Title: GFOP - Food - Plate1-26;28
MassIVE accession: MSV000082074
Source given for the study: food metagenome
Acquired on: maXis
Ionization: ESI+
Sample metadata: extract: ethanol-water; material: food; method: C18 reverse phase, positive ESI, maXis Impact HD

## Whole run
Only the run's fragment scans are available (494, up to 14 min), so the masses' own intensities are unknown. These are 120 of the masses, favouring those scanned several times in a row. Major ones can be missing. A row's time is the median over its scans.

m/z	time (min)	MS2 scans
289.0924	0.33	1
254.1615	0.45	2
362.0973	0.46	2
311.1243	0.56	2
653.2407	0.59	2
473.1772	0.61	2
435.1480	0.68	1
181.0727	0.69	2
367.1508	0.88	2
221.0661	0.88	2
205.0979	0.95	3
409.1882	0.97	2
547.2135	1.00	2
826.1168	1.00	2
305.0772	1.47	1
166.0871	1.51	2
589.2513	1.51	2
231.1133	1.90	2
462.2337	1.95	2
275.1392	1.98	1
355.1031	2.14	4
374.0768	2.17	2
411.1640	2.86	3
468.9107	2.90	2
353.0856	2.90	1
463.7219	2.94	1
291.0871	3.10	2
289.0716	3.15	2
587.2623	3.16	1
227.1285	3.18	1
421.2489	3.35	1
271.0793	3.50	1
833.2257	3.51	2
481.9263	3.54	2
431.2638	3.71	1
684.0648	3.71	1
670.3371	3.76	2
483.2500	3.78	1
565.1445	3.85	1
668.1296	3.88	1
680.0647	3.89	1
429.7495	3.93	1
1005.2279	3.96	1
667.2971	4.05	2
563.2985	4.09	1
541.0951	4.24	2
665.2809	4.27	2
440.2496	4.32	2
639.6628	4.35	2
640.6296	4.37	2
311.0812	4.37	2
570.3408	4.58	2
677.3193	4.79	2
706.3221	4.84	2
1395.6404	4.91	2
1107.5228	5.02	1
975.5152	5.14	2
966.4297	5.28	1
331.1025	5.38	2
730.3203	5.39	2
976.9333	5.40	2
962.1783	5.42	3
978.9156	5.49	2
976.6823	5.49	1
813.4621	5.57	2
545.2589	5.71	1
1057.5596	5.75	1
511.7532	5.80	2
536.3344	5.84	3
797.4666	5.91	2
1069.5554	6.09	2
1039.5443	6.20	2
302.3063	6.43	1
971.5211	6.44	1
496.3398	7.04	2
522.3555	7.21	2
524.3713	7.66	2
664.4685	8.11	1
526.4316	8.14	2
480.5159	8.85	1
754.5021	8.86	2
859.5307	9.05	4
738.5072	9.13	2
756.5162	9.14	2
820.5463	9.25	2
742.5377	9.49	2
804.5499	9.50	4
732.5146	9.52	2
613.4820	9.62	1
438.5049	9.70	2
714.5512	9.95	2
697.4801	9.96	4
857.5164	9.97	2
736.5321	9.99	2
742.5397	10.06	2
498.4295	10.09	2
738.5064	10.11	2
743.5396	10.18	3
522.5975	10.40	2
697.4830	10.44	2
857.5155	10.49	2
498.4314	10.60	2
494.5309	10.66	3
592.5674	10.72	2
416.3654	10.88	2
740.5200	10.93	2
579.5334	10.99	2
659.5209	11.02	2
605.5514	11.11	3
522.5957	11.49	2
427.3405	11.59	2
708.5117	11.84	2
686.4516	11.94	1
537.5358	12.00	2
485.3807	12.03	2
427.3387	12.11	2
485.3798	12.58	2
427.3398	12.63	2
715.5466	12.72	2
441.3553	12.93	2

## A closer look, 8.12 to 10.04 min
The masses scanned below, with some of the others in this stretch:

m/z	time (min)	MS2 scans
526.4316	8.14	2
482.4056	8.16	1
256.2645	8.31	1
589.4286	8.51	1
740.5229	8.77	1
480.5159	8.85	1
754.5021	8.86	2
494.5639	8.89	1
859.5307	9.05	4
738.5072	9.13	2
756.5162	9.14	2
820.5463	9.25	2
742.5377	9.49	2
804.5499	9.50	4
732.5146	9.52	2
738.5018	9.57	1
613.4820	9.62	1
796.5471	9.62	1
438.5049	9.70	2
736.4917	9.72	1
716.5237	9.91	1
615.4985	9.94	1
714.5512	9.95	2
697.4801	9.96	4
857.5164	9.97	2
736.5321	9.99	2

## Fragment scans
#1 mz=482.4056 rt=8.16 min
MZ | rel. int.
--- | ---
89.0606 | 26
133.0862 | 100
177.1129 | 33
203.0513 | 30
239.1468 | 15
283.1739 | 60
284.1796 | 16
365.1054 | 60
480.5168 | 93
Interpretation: Ion formula C25H56NO7+; adduct and structure open. A better scan would help confirm this.

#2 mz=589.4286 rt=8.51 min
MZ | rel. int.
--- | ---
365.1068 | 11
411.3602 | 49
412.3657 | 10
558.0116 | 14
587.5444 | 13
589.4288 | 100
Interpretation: Ion C30H62NaO9+, likely [M+Na]+ of C30H62O9; structure open. Another ion of the same compound would help confirm this.

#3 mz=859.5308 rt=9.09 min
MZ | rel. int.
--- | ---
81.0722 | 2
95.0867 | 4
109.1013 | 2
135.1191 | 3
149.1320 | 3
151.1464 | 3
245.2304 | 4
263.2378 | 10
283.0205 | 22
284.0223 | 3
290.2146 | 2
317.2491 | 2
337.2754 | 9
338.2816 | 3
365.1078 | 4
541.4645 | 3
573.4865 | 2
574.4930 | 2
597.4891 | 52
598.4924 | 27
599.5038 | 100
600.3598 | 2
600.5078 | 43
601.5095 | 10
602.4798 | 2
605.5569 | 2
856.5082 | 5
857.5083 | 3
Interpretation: A weak lead: PI 36:4, C45H79O13P, [M+H]+.
Peak assignments:
- 599.5038 = C39H67O4+
- 337.2754 = C21H37O3+
- 263.2378 = C18H31O+
- 95.0867 = C7H11+

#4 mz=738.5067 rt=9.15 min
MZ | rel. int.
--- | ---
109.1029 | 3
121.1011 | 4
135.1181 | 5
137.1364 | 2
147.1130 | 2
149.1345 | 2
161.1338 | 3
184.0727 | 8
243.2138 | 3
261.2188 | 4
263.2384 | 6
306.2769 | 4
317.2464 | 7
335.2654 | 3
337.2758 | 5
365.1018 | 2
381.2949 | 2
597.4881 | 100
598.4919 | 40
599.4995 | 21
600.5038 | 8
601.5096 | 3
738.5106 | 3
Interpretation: Ion formula C41H73NO8P+; adduct and structure open.

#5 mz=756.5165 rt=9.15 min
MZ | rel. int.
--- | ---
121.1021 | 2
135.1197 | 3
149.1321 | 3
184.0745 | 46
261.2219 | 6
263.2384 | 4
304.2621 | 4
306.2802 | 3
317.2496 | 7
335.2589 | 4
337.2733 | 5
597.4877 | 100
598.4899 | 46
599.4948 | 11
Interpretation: A weak lead: PE 36:4;O, C41H74NO9P, [M+H]+.
Peak assignments:
- 337.2733 = C21H37O3+
- 317.2496 = C21H33O2+
- 263.2384 = C18H31O+
- 261.2219 = C18H29O+
- 184.0745 = C5H15NO4P+

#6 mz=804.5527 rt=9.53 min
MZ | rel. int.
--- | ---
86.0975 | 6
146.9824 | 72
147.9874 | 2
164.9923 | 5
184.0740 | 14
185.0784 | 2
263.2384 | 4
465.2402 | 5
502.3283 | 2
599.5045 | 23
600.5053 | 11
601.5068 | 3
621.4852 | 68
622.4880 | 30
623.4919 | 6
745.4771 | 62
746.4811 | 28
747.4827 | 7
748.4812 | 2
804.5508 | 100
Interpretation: A weak lead: PC 36:4, C44H80NO8P, [M+Na]+.
Peak assignments:
- 804.5508 = C44H80NNaO8P+ precursor
- 745.4771 = C41H71NaO8P+ (C3H9N lost)
- 263.2384 = C18H31O+
- 164.9923 = C2H7NaO5P+
- 146.9824 = C2H5NaO4P+
- 86.0975 = C5H12N+

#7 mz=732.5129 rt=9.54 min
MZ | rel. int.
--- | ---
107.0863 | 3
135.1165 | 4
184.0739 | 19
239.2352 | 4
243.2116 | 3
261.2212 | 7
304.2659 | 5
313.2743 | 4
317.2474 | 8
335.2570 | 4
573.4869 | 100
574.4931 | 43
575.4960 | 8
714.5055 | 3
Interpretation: Tentative composition C39H75NO9P+.
Peak assignments:
- 573.4869 = C37H65O4+
- 317.2474 = C21H33O2+
- 304.2659 = C20H34NO+
- 261.2212 = C18H29O+
- 184.0739 = C5H15NO4P+
- 135.1165 = C10H15+

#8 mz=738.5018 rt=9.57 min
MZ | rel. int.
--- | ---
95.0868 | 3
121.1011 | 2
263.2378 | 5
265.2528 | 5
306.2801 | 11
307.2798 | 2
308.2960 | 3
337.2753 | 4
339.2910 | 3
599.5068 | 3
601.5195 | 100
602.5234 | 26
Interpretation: Ion C39H74NNaO8P+, likely [M+Na]+ of C39H74NO8P; structure open.
Peak assignments:
- 601.5195 = C37H70NaO4+ (C2H4NO4P lost)
- 337.2753 = C21H37O3+
- 306.2801 = C20H36NO+
- 263.2378 = C18H31O+

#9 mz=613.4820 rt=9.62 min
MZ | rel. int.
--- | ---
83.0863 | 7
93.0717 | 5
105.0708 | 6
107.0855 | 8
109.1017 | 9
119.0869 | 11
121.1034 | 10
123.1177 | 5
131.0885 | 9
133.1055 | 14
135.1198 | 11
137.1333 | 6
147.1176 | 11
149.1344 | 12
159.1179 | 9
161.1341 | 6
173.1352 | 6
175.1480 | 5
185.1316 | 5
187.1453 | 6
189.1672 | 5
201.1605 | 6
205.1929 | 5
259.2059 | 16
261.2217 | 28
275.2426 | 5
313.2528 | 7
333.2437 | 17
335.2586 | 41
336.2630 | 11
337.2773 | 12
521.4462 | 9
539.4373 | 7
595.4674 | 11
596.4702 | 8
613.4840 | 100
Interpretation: Ion C39H65O5+, likely [M+H]+ of C39H64O5; structure open. A better scan would help confirm this.
Peak assignments:
- 613.4840 = C39H65O5+ precursor
- 335.2586 = C21H35O3+
- 333.2437 = C21H33O3+
- 313.2528 = C22H33O+
- 261.2217 = C18H29O+
- 259.2059 = C18H27O+
- 175.1480 = C13H19+
- 161.1341 = C12H17+
- 159.1179 = C12H15+
- 147.1176 = C11H15+
- 137.1333 = C10H17+
- 123.1177 = C9H15+
- 119.0869 = C9H11+
- 109.1017 = C8H13+
- 107.0855 = C8H11+
- 105.0708 = C8H9+
- 83.0863 = C6H11+

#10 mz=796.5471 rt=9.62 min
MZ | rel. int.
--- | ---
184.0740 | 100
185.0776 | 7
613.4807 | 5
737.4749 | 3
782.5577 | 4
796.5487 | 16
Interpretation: Tentative composition C42H80NNaO9P+.

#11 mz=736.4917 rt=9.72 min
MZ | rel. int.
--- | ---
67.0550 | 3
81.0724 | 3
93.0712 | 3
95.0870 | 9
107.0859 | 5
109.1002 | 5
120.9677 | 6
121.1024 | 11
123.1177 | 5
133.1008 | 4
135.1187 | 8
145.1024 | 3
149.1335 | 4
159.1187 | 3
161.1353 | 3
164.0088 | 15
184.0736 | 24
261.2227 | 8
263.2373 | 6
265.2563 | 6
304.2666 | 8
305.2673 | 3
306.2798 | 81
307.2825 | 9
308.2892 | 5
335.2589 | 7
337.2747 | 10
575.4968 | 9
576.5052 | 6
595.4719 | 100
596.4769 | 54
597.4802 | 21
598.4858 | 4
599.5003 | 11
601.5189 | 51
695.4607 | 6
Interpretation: Ion formula C41H71NO8P+; adduct and structure open.
Peak assignments:
- 601.5189 = C39H69O4+ (C2H2NO4P lost)
- 337.2747 = C21H37O3+
- 335.2589 = C21H35O3+
- 306.2798 = C20H36NO+
- 263.2373 = C18H31O+
- 261.2227 = C18H29O+
- 184.0736 = C5H15NO4P+
- 123.1177 = C9H15+
- 121.1024 = C9H13+
- 107.0859 = C8H11+

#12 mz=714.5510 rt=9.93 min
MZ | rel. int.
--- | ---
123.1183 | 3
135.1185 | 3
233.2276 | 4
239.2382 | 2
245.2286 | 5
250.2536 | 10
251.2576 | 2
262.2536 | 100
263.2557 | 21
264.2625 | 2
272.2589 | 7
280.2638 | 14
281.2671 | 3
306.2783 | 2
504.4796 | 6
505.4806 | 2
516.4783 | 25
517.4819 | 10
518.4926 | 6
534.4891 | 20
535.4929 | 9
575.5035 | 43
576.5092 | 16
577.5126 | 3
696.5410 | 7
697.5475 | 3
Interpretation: A weak lead: HexCer 34:2;O3, C40H75NO9, [M+H]+.
Peak assignments:
- 696.5410 = C40H74NO8+ (H2O lost)
- 575.5035 = C37H67O4+ (C3H9NO5 lost)
- 534.4891 = C34H64NO3+ (C6H12O6 lost)
- 518.4926 = C34H64NO2+ (C6H12O7 lost)
- 516.4783 = C34H62NO2+ (C6H14O7 lost)
- 504.4796 = C33H62NO2+
- 280.2638 = C18H34NO+
- 272.2589 = C16H34NO2+
- 262.2536 = C18H32N+
- 250.2536 = C17H32N+
- 245.2286 = C18H29+
- 233.2276 = C17H29+

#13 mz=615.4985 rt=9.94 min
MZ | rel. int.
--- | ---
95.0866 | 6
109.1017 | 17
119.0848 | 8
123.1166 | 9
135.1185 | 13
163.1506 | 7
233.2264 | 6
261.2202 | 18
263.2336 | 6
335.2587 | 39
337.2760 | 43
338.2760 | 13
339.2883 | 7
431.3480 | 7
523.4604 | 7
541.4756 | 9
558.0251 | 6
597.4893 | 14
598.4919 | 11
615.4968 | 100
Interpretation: Tentative composition C39H67O5+. This spectrum alone may not be enough to confirm it.
Peak assignments:
- 615.4968 = C39H67O5+ precursor
- 597.4893 = C39H65O4+ (H2O lost)
- 337.2760 = C21H37O3+
- 335.2587 = C21H35O3+
- 233.2264 = C17H29+
- 123.1166 = C9H15+
- 109.1017 = C8H13+
- 95.0866 = C7H11+

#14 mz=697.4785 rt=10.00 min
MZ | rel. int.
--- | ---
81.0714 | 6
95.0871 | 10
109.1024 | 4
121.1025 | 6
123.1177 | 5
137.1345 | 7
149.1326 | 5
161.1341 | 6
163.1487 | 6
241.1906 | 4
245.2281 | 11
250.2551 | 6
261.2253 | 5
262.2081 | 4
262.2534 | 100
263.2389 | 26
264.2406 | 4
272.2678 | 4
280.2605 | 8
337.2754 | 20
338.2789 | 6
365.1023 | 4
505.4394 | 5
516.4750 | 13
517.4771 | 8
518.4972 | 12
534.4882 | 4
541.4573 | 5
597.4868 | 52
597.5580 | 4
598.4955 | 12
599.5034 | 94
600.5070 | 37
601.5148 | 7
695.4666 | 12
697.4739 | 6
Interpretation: Ion formula C39H70O8P+; adduct and structure open. Class: Glycerophospholipids.
Peak assignments:
- 599.5034 = C39H67O4+ (H3PO4 lost)
- 598.4955 = C39H66O4+•
- 597.4868 = C39H65O4+
- 337.2754 = C21H37O3+
- 263.2389 = C18H31O+
- 245.2281 = C18H29+
- 163.1487 = C12H19+
- 149.1326 = C11H17+
- 123.1177 = C9H15+
- 121.1025 = C9H13+
- 109.1024 = C8H13+

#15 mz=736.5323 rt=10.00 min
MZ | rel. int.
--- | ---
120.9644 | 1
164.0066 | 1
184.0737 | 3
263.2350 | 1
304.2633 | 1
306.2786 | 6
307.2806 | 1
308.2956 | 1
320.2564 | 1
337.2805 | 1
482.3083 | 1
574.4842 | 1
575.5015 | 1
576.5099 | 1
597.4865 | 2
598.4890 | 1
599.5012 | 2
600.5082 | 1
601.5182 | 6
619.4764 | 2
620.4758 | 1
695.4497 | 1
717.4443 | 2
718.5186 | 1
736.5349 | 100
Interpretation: Appears at about the same time as scan 12, and the two masses fit one molecule, C40H75NO9, as [M+H]+ there and [M+Na]+ here. From this scan alone: Tentative composition C42H75NO7P+. A better scan would help confirm this.
Peak assignments:
- 736.5349 = C42H75NO7P+ precursor
- 718.5186 = C42H73NO6P+ (H2O lost)
- 619.4764 = C41H63O4+
- 601.5182 = C39H69O4+ (C3H6NO3P lost)
- 574.4842 = C36H64NO4+ (C6H11O3P lost)
- 308.2956 = C20H38NO+
- 306.2786 = C20H36NO+
- 304.2633 = C20H34NO+
- 184.0737 = C5H15NO4P+

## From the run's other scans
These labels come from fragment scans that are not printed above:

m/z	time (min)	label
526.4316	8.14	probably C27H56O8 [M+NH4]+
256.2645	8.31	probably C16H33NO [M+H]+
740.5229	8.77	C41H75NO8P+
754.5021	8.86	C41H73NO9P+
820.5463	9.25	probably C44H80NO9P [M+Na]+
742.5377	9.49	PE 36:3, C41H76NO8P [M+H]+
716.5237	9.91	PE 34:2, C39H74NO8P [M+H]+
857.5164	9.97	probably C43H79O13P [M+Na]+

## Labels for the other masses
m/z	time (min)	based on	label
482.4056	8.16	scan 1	probably C25H56NO7+
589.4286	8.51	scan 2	probably C30H62O9 [M+Na]+
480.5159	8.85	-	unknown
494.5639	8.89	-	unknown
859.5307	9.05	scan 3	tentatively PI 36:4, C45H79O13P [M+H]+
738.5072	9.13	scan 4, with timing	probably [M+H-H2O]+ of the molecule that gives 756.5162 (tentatively PE 36:4;O)
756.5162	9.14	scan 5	tentatively PE 36:4;O, C41H74NO9P [M+H]+
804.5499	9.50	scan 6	tentatively PC 36:4, C44H80NO8P [M+Na]+
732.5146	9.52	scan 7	tentatively C39H75NO9P+
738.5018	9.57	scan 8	probably C39H74NO8P [M+Na]+
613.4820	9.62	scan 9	probably C39H64O5 [M+H]+
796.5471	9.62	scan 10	tentatively C42H80NNaO9P+
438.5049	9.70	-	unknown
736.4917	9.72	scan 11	C41H71NO8P+
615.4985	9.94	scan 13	tentatively C39H67O5+
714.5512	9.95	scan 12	tentatively HexCer 34:2;O3, C40H75NO9 [M+H]+
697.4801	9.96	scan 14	C39H70O8P+
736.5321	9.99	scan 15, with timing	tentatively C42H75NO7P+, though it may just be [M+Na]+ of the molecule that gives 714.5512 (tentatively HexCer 34:2;O3)

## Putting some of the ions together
- At 9.14 min, 2 masses probably come from one molecule, tentatively PE 36:4;O (C41H74NO9P): 756.5162 [M+H]+ and 738.5072 [M+H-H2O]+.